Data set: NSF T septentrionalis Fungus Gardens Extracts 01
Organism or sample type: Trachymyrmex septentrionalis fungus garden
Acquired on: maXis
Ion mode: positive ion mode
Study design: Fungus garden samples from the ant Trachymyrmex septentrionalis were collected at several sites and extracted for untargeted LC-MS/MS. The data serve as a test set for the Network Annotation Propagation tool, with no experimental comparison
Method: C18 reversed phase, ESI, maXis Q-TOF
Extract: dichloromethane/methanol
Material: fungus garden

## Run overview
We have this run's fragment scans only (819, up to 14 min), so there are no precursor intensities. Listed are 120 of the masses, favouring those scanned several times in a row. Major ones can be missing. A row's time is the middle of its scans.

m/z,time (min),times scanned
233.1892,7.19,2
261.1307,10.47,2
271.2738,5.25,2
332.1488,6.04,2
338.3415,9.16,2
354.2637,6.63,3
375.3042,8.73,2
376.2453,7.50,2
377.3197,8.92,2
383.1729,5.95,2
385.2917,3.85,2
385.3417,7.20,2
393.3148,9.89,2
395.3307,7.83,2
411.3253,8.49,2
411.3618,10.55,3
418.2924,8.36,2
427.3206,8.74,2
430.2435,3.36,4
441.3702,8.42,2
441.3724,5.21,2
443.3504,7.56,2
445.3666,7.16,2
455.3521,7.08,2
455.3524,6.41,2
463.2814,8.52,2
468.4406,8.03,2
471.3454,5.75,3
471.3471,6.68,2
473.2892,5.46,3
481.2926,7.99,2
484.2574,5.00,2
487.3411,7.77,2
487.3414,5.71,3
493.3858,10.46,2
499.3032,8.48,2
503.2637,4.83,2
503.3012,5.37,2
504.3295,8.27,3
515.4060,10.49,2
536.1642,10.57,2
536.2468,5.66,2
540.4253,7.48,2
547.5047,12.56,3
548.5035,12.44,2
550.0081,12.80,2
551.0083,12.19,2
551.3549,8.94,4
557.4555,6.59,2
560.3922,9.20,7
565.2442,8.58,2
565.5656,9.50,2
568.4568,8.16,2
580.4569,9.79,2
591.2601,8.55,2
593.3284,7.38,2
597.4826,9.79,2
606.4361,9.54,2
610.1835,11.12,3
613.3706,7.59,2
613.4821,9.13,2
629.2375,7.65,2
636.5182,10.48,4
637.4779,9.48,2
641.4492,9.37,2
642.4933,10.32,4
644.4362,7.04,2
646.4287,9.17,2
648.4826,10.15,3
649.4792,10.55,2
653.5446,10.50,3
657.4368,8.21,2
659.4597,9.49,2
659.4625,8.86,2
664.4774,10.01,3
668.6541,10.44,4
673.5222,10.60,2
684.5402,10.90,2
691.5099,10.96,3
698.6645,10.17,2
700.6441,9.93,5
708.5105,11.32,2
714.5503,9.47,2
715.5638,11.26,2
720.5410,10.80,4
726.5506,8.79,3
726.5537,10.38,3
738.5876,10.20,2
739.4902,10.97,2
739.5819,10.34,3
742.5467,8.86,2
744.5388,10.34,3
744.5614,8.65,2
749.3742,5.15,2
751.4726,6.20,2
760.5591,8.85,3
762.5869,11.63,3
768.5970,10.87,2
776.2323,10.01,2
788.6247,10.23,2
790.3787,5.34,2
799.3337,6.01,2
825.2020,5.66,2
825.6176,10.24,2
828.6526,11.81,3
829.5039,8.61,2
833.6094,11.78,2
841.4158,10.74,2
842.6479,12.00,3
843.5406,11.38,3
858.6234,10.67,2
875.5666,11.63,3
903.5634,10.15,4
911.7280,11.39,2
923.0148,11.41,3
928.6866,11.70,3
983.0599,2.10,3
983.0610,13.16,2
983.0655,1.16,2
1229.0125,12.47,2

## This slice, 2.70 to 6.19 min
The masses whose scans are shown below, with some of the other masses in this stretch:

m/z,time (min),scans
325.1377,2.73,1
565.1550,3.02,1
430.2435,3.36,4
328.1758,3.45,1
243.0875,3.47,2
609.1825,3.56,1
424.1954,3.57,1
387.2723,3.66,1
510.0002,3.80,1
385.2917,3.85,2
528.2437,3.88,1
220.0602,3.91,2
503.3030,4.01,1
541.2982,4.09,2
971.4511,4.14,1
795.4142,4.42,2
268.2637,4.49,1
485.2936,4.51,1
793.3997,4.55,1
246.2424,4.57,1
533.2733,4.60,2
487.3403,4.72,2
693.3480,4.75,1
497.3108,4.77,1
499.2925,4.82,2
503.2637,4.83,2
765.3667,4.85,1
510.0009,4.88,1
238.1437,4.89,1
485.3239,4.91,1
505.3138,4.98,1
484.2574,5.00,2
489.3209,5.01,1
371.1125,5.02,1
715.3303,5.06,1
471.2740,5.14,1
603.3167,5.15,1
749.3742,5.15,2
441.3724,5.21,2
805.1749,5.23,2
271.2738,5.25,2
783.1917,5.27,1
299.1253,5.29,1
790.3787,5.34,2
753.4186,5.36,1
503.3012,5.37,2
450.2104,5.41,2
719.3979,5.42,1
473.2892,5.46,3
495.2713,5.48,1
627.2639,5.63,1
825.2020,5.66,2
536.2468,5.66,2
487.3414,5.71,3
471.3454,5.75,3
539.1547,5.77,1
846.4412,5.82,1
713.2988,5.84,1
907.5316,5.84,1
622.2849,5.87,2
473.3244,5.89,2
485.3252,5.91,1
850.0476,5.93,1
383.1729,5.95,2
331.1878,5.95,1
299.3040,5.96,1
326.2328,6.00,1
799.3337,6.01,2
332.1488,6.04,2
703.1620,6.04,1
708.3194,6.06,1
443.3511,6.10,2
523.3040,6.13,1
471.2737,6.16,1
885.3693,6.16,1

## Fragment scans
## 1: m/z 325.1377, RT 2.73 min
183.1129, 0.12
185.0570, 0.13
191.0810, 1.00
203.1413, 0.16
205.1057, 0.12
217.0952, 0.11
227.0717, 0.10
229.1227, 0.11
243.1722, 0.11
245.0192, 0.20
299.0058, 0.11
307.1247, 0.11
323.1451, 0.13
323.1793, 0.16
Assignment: Ranked ion formulas (unconfirmed): C15H21N2O6+ 0.22.

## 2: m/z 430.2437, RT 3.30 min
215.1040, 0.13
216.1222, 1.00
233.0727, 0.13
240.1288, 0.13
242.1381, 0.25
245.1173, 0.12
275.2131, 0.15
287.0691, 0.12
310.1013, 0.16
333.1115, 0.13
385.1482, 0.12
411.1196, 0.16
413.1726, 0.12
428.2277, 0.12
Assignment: Best ion formula, uncertain: C21H36NO8+. This scan alone may not settle the call. Much of the strong signal is not assigned to this ion.

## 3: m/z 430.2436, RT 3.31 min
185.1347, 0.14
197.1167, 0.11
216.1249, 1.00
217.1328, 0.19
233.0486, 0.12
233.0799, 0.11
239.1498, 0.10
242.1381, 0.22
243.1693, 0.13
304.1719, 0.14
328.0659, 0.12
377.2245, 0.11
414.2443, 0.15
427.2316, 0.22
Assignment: Best ion formula, uncertain: C21H36NO8+. This scan alone may not settle the call.

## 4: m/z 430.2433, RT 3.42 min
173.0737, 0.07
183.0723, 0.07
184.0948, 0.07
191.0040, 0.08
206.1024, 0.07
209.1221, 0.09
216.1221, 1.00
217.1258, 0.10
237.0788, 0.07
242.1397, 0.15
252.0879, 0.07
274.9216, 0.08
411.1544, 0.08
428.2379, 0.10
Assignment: Best ion formula, uncertain: C21H36NO8+. Estimated probability 0.59.
Annotated peaks: 216.1221 C10H18NO4+; 206.1024 C8H16NO5+

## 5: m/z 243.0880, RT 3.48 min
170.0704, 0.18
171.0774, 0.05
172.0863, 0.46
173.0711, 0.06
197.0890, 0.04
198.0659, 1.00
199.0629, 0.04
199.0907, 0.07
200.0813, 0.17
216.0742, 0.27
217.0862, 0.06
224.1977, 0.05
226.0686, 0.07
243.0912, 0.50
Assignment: Tentative: lumichrome (C12H10N4O2, [M+H]+), Cc1cc2nc3[nH]c(=O)[nH]c(=O)c3nc2cc1C, or a close isomer. Belongs to Organoheterocyclic compounds / Pteridines and derivatives.
Annotated peaks: 200.0813 C11H10N3O+; 198.0659 C11H8N3O+; 172.0863 C10H10N3+; 170.0704 C10H8N3+

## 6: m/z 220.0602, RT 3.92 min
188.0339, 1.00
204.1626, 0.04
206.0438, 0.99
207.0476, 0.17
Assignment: Likely formula C11H9NO4 ([M+H]+, ion C11H10NO4+). Estimated probability 0.96.
Chance of each structure for C11H9NO4 [M+H]+: 16% COC(=O)c1c(O)c2ccccc2[nH]c1=O; 84% not listed
Annotated peaks: 206.0438 C10H8NO4+; 188.0339 C10H6NO3+

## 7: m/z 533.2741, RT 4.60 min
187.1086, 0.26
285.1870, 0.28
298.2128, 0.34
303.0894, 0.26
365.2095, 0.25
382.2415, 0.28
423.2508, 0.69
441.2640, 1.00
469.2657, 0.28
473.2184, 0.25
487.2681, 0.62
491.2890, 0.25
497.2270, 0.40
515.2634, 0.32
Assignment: Mass differences fit H2O to 515.2634, CH2O2 to 487.2681. Ranked ion formulas (unconfirmed): C28H36F3N4O3+ 0.11.

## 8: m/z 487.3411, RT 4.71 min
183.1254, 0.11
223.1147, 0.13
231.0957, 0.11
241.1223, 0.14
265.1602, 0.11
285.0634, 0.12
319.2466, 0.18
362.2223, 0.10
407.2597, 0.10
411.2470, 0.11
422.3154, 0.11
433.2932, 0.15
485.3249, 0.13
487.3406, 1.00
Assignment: The ion is C30H47O5+.

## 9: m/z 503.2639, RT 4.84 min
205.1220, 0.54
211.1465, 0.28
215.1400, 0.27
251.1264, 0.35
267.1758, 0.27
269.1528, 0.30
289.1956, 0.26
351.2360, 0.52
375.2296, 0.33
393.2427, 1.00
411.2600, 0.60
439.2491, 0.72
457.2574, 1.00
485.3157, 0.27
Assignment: The ion is C28H39O8+. This scan alone may not settle the call.

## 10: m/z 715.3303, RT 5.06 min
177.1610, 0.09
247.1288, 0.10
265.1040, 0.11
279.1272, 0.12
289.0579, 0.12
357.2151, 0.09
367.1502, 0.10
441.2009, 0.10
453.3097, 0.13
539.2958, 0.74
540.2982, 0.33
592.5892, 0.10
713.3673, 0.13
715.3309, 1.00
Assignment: Best ion formula, uncertain: C36H52NaO13+. This scan alone may not settle the call.

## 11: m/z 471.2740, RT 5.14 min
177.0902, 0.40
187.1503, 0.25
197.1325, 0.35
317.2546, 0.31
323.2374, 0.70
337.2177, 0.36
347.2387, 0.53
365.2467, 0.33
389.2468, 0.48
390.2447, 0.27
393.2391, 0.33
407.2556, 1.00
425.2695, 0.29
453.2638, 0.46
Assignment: The ion is C28H39O6+.

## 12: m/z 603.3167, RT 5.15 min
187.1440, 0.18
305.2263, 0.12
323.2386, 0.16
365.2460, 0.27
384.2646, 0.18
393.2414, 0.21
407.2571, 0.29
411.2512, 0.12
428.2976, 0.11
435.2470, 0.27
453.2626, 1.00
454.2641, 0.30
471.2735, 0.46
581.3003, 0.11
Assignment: Best ion formula, uncertain: C33H47O10+. Estimated probability 0.81.
Annotated peaks: 471.2735 C28H39O6+; 453.2626 C28H37O5+; 411.2512 C26H35O4+; 407.2571 C27H35O3+; 393.2414 C26H33O3+; 384.2646 C25H36O3+•; 365.2460 C25H33O2+; 305.2263 C23H29+

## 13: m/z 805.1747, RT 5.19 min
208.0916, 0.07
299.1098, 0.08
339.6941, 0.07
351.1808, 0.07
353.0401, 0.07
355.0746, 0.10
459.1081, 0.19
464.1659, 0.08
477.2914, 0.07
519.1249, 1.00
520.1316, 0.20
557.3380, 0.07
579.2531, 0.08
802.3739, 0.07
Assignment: Best ion formula, uncertain: C41H34NaO16+. This scan alone may not settle the call. Estimated probability 0.80.
Annotated peaks: 519.1249 C26H24NaO10+; 459.1081 C26H19O8+

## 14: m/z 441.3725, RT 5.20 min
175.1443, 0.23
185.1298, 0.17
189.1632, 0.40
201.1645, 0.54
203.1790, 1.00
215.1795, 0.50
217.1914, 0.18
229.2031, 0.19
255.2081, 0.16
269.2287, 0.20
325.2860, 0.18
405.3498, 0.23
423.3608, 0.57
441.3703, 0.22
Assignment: The ion is C30H49O2+. Estimated probability 1.00. Likely class: Prenol lipids.
Annotated peaks: 441.3703 C30H49O2+ precursor; 423.3608 C30H47O+; 405.3498 C30H45+; 215.1795 C16H23+; 203.1790 C15H23+; 201.1645 C15H21+; 189.1632 C14H21+

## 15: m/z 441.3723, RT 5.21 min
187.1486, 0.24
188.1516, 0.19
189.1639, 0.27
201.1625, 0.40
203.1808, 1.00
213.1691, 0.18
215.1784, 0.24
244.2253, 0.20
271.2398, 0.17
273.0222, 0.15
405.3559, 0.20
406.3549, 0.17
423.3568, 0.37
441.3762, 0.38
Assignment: The ion is C30H49O2+.

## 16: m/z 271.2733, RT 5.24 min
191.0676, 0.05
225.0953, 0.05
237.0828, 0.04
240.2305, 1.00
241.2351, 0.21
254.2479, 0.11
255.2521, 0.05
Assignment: Best ion formula, uncertain: C16H35N2O+. This scan alone may not settle the call.

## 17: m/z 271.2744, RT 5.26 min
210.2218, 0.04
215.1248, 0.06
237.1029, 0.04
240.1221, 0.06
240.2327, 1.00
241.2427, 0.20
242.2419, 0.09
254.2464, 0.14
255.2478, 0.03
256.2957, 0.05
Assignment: Tentatively N-[3-(methylamino)propyl]dodecanamide, CCCCCCCCCCCC(=O)NCCCNC or a related isomer (C16H34N2O, [M+H]+). This scan alone may not settle the call. Estimated probability 0.60.
Annotated peaks: 254.2464 C16H32NO+; 240.2327 C15H30NO+; 210.2218 C14H28N+

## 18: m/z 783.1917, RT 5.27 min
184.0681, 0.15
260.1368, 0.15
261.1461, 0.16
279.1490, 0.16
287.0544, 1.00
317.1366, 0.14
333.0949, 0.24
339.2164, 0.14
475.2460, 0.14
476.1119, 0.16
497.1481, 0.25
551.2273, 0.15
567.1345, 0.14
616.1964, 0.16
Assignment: Best ion formula, uncertain: C41H35O16+. Another ion of the same compound would help confirm this.

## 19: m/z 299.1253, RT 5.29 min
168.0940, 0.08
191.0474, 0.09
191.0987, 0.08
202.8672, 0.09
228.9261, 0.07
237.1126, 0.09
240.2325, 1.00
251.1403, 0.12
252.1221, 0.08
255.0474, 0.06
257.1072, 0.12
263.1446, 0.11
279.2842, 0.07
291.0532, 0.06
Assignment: The ion is C16H20NaO4+. Another ion of the same compound would help confirm this. Much of the strong signal is not assigned to this ion.

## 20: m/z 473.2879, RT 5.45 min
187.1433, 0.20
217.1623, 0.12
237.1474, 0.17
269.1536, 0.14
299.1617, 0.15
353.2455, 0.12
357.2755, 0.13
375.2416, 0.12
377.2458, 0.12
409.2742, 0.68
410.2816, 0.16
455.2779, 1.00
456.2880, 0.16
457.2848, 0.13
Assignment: Best ion formula, uncertain: C28H41O6+. This scan alone may not settle the call. Estimated probability 0.75.
Annotated peaks: 456.2880 C28H40O5+•; 455.2779 C28H39O5+; 410.2816 C27H38O3+•; 409.2742 C27H37O3+; 377.2458 C26H33O2+; 353.2455 C24H33O2+; 269.1536 C18H21O2+; 237.1474 C14H21O3+

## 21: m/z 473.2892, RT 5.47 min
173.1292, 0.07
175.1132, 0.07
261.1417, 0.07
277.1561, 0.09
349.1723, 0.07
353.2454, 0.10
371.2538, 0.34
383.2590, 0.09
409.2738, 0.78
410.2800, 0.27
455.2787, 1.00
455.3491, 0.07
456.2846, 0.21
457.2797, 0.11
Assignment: The ion is C28H41O6+. Estimated probability 0.94.
Annotated peaks: 455.2787 C28H39O5+; 409.2738 C27H37O3+; 383.2590 C25H35O3+

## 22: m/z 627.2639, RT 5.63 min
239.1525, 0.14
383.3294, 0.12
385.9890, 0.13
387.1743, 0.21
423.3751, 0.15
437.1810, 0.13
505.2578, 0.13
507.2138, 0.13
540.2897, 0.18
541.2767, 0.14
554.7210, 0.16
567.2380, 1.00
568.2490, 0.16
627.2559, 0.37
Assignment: Best ion formula, uncertain: C28H44NaO14+. This scan alone may not settle the call.

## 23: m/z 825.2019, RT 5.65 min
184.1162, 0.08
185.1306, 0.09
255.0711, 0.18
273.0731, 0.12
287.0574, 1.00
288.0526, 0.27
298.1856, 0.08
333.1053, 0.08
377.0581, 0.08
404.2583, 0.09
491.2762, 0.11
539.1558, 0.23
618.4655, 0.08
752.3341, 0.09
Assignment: Best ion formula, uncertain: C43H37O17+. This scan alone may not settle the call.

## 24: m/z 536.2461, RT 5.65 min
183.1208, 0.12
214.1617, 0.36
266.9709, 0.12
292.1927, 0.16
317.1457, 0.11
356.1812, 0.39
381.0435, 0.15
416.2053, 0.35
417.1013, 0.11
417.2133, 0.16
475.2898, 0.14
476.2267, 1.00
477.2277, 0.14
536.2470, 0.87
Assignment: Best ion formula, uncertain: C25H39NNaO10+. This scan alone may not settle the call. Estimated probability 0.78.
Annotated peaks: 536.2470 C25H39NNaO10+ precursor; 417.2133 C20H33O9+; 356.1812 C19H27NNaO4+

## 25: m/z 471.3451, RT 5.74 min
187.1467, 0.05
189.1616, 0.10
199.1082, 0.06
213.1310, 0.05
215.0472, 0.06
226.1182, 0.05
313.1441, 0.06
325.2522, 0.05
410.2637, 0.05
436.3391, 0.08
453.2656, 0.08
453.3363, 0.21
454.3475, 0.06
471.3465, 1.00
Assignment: Best ion formula, uncertain: C30H47O4+.

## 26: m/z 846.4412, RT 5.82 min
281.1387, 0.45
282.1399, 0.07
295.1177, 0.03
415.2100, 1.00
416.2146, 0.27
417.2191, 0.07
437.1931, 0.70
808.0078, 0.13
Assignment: Best ion formula, uncertain: C48H64NO12+. Another ion of the same compound would help confirm this. Estimated probability 0.73.
Annotated peaks: 415.2100 C24H31O6+; 281.1387 C15H21O5+

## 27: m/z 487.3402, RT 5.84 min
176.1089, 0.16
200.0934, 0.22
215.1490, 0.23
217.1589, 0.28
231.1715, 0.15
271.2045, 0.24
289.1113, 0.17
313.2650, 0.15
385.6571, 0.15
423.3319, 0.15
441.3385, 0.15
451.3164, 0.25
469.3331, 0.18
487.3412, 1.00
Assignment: The ion is C30H47O5+. Much of the strong signal is not assigned to this ion.

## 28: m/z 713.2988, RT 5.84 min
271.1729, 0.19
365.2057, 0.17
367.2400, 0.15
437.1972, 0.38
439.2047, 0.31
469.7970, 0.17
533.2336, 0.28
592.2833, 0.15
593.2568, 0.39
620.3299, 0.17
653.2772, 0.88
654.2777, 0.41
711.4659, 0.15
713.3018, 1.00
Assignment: Best ion formula, uncertain: C32H50NaO16+. This scan alone may not settle the call.

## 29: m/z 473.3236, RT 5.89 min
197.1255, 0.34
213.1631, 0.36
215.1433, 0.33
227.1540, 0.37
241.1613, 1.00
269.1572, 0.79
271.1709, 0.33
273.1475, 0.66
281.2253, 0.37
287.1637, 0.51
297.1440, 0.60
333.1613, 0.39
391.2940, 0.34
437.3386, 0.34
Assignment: Best ion formula, uncertain: C29H45O5+. This scan alone may not settle the call. Much of the strong signal is not assigned to this ion.

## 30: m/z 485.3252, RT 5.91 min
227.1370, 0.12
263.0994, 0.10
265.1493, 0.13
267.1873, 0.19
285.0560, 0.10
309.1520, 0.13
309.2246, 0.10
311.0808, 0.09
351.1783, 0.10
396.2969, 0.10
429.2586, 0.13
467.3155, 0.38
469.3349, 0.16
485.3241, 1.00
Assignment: Best ion formula, uncertain: C30H45O5+.

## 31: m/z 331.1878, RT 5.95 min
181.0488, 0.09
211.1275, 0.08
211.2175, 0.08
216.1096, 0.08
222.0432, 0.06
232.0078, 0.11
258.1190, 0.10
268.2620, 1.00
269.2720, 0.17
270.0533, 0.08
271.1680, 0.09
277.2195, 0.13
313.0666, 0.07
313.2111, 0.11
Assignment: Best ion formula, uncertain: C18H28NaO4+. Another ion of the same compound would help confirm this. Much of the strong signal is not assigned to this ion.

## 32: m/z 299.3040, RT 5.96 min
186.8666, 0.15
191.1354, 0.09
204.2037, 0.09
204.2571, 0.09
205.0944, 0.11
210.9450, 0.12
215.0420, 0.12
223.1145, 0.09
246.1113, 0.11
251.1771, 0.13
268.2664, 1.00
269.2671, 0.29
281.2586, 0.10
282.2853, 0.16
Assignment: The ion is C18H39N2O+. This scan alone may not settle the call. Much of the strong signal is not assigned to this ion.

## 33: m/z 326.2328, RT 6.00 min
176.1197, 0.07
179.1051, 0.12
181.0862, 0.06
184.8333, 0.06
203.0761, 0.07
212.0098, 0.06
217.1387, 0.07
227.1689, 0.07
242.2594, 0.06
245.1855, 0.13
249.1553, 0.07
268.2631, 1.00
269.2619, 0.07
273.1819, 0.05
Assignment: Best ion formula, uncertain: C18H32NO4+. This spectrum alone may not be enough to confirm it. Much of the strong signal is not assigned to this ion.

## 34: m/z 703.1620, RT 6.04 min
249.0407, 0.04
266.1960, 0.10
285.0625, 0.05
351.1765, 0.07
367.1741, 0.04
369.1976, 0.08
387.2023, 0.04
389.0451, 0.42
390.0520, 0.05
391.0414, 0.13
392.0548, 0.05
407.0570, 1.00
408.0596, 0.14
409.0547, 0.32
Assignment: Ranked ion formulas (unconfirmed): C28H35N2O17S+ 0.10.

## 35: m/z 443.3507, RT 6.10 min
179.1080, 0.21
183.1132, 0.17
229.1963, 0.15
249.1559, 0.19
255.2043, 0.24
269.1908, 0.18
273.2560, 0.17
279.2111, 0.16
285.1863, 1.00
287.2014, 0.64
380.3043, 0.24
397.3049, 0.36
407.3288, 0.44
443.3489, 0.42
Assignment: Best ion formula, uncertain: C29H47O3+.

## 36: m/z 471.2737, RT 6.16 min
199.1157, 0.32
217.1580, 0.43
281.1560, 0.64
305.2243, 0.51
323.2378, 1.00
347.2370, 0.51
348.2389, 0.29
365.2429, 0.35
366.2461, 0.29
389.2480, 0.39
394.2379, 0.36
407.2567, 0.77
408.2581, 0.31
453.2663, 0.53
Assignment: Best ion formula, uncertain: C26H40NaO6+. This scan alone may not settle the call.

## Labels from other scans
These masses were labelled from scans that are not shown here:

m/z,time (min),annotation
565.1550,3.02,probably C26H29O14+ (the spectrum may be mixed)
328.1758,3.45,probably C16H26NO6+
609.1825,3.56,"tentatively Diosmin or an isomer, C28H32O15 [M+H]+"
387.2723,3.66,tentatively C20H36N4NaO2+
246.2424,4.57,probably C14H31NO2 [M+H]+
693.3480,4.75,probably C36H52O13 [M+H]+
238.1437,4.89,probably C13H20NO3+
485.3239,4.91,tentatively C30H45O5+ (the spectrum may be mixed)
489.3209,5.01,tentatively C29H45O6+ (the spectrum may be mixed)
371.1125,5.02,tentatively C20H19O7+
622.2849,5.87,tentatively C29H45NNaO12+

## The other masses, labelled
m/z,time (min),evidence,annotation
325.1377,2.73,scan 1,unassigned
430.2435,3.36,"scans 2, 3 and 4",tentatively C21H36NO8+ (the spectrum may be mixed)
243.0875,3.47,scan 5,"tentatively lumichrome or an isomer, C12H10N4O2 [M+H]+"
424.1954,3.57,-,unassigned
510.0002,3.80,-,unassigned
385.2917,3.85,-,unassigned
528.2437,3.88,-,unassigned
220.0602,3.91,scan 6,probably C11H9NO4 [M+H]+
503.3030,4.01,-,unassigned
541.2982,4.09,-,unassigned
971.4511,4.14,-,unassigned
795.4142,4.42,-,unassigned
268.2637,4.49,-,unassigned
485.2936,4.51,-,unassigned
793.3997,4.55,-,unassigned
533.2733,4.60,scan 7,unassigned
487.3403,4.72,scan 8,probably C30H47O5+
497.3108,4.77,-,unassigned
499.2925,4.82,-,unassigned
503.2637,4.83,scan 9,probably C28H39O8+
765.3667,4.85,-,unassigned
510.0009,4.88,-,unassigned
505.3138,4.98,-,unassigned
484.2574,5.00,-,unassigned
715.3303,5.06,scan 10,tentatively C36H52NaO13+
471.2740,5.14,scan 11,probably C28H39O6+
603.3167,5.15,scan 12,tentatively C33H47O10+
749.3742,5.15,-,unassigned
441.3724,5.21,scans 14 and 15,C30H49O2+
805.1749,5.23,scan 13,tentatively C41H34NaO16+
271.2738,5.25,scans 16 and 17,"tentatively N-[3-(methylamino)propyl]dodecanamide or an isomer, C16H34N2O [M+H]+, usually a lab contaminant"
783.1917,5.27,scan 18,tentatively C41H35O16+
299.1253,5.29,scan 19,probably C16H20NaO4+ (the spectrum may be mixed)
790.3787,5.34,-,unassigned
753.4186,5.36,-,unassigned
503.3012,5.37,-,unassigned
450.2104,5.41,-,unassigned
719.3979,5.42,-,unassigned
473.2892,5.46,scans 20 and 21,tentatively C28H41O6+
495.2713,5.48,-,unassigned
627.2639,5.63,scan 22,tentatively C28H44NaO14+
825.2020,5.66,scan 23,tentatively C43H37O17+
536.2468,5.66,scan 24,tentatively C25H39NNaO10+
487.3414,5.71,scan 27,probably C30H47O5+ (the spectrum may be mixed)
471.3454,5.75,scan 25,tentatively C30H47O4+
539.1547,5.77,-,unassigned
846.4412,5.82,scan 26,tentatively C48H64NO12+
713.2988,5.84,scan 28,tentatively C32H50NaO16+
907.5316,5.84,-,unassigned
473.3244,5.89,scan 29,tentatively C29H45O5+ (the spectrum may be mixed)
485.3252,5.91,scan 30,tentatively C30H45O5+
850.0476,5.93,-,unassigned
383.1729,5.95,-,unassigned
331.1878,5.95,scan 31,tentatively C18H28NaO4+ (the spectrum may be mixed)
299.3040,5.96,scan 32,probably C18H39N2O+ (the spectrum may be mixed)
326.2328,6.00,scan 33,tentatively C18H32NO4+ (the spectrum may be mixed)
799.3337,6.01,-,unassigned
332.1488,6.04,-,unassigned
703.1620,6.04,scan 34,unassigned
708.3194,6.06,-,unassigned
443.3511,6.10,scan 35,tentatively C29H47O3+
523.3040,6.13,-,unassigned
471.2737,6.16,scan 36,tentatively C26H40NaO6+
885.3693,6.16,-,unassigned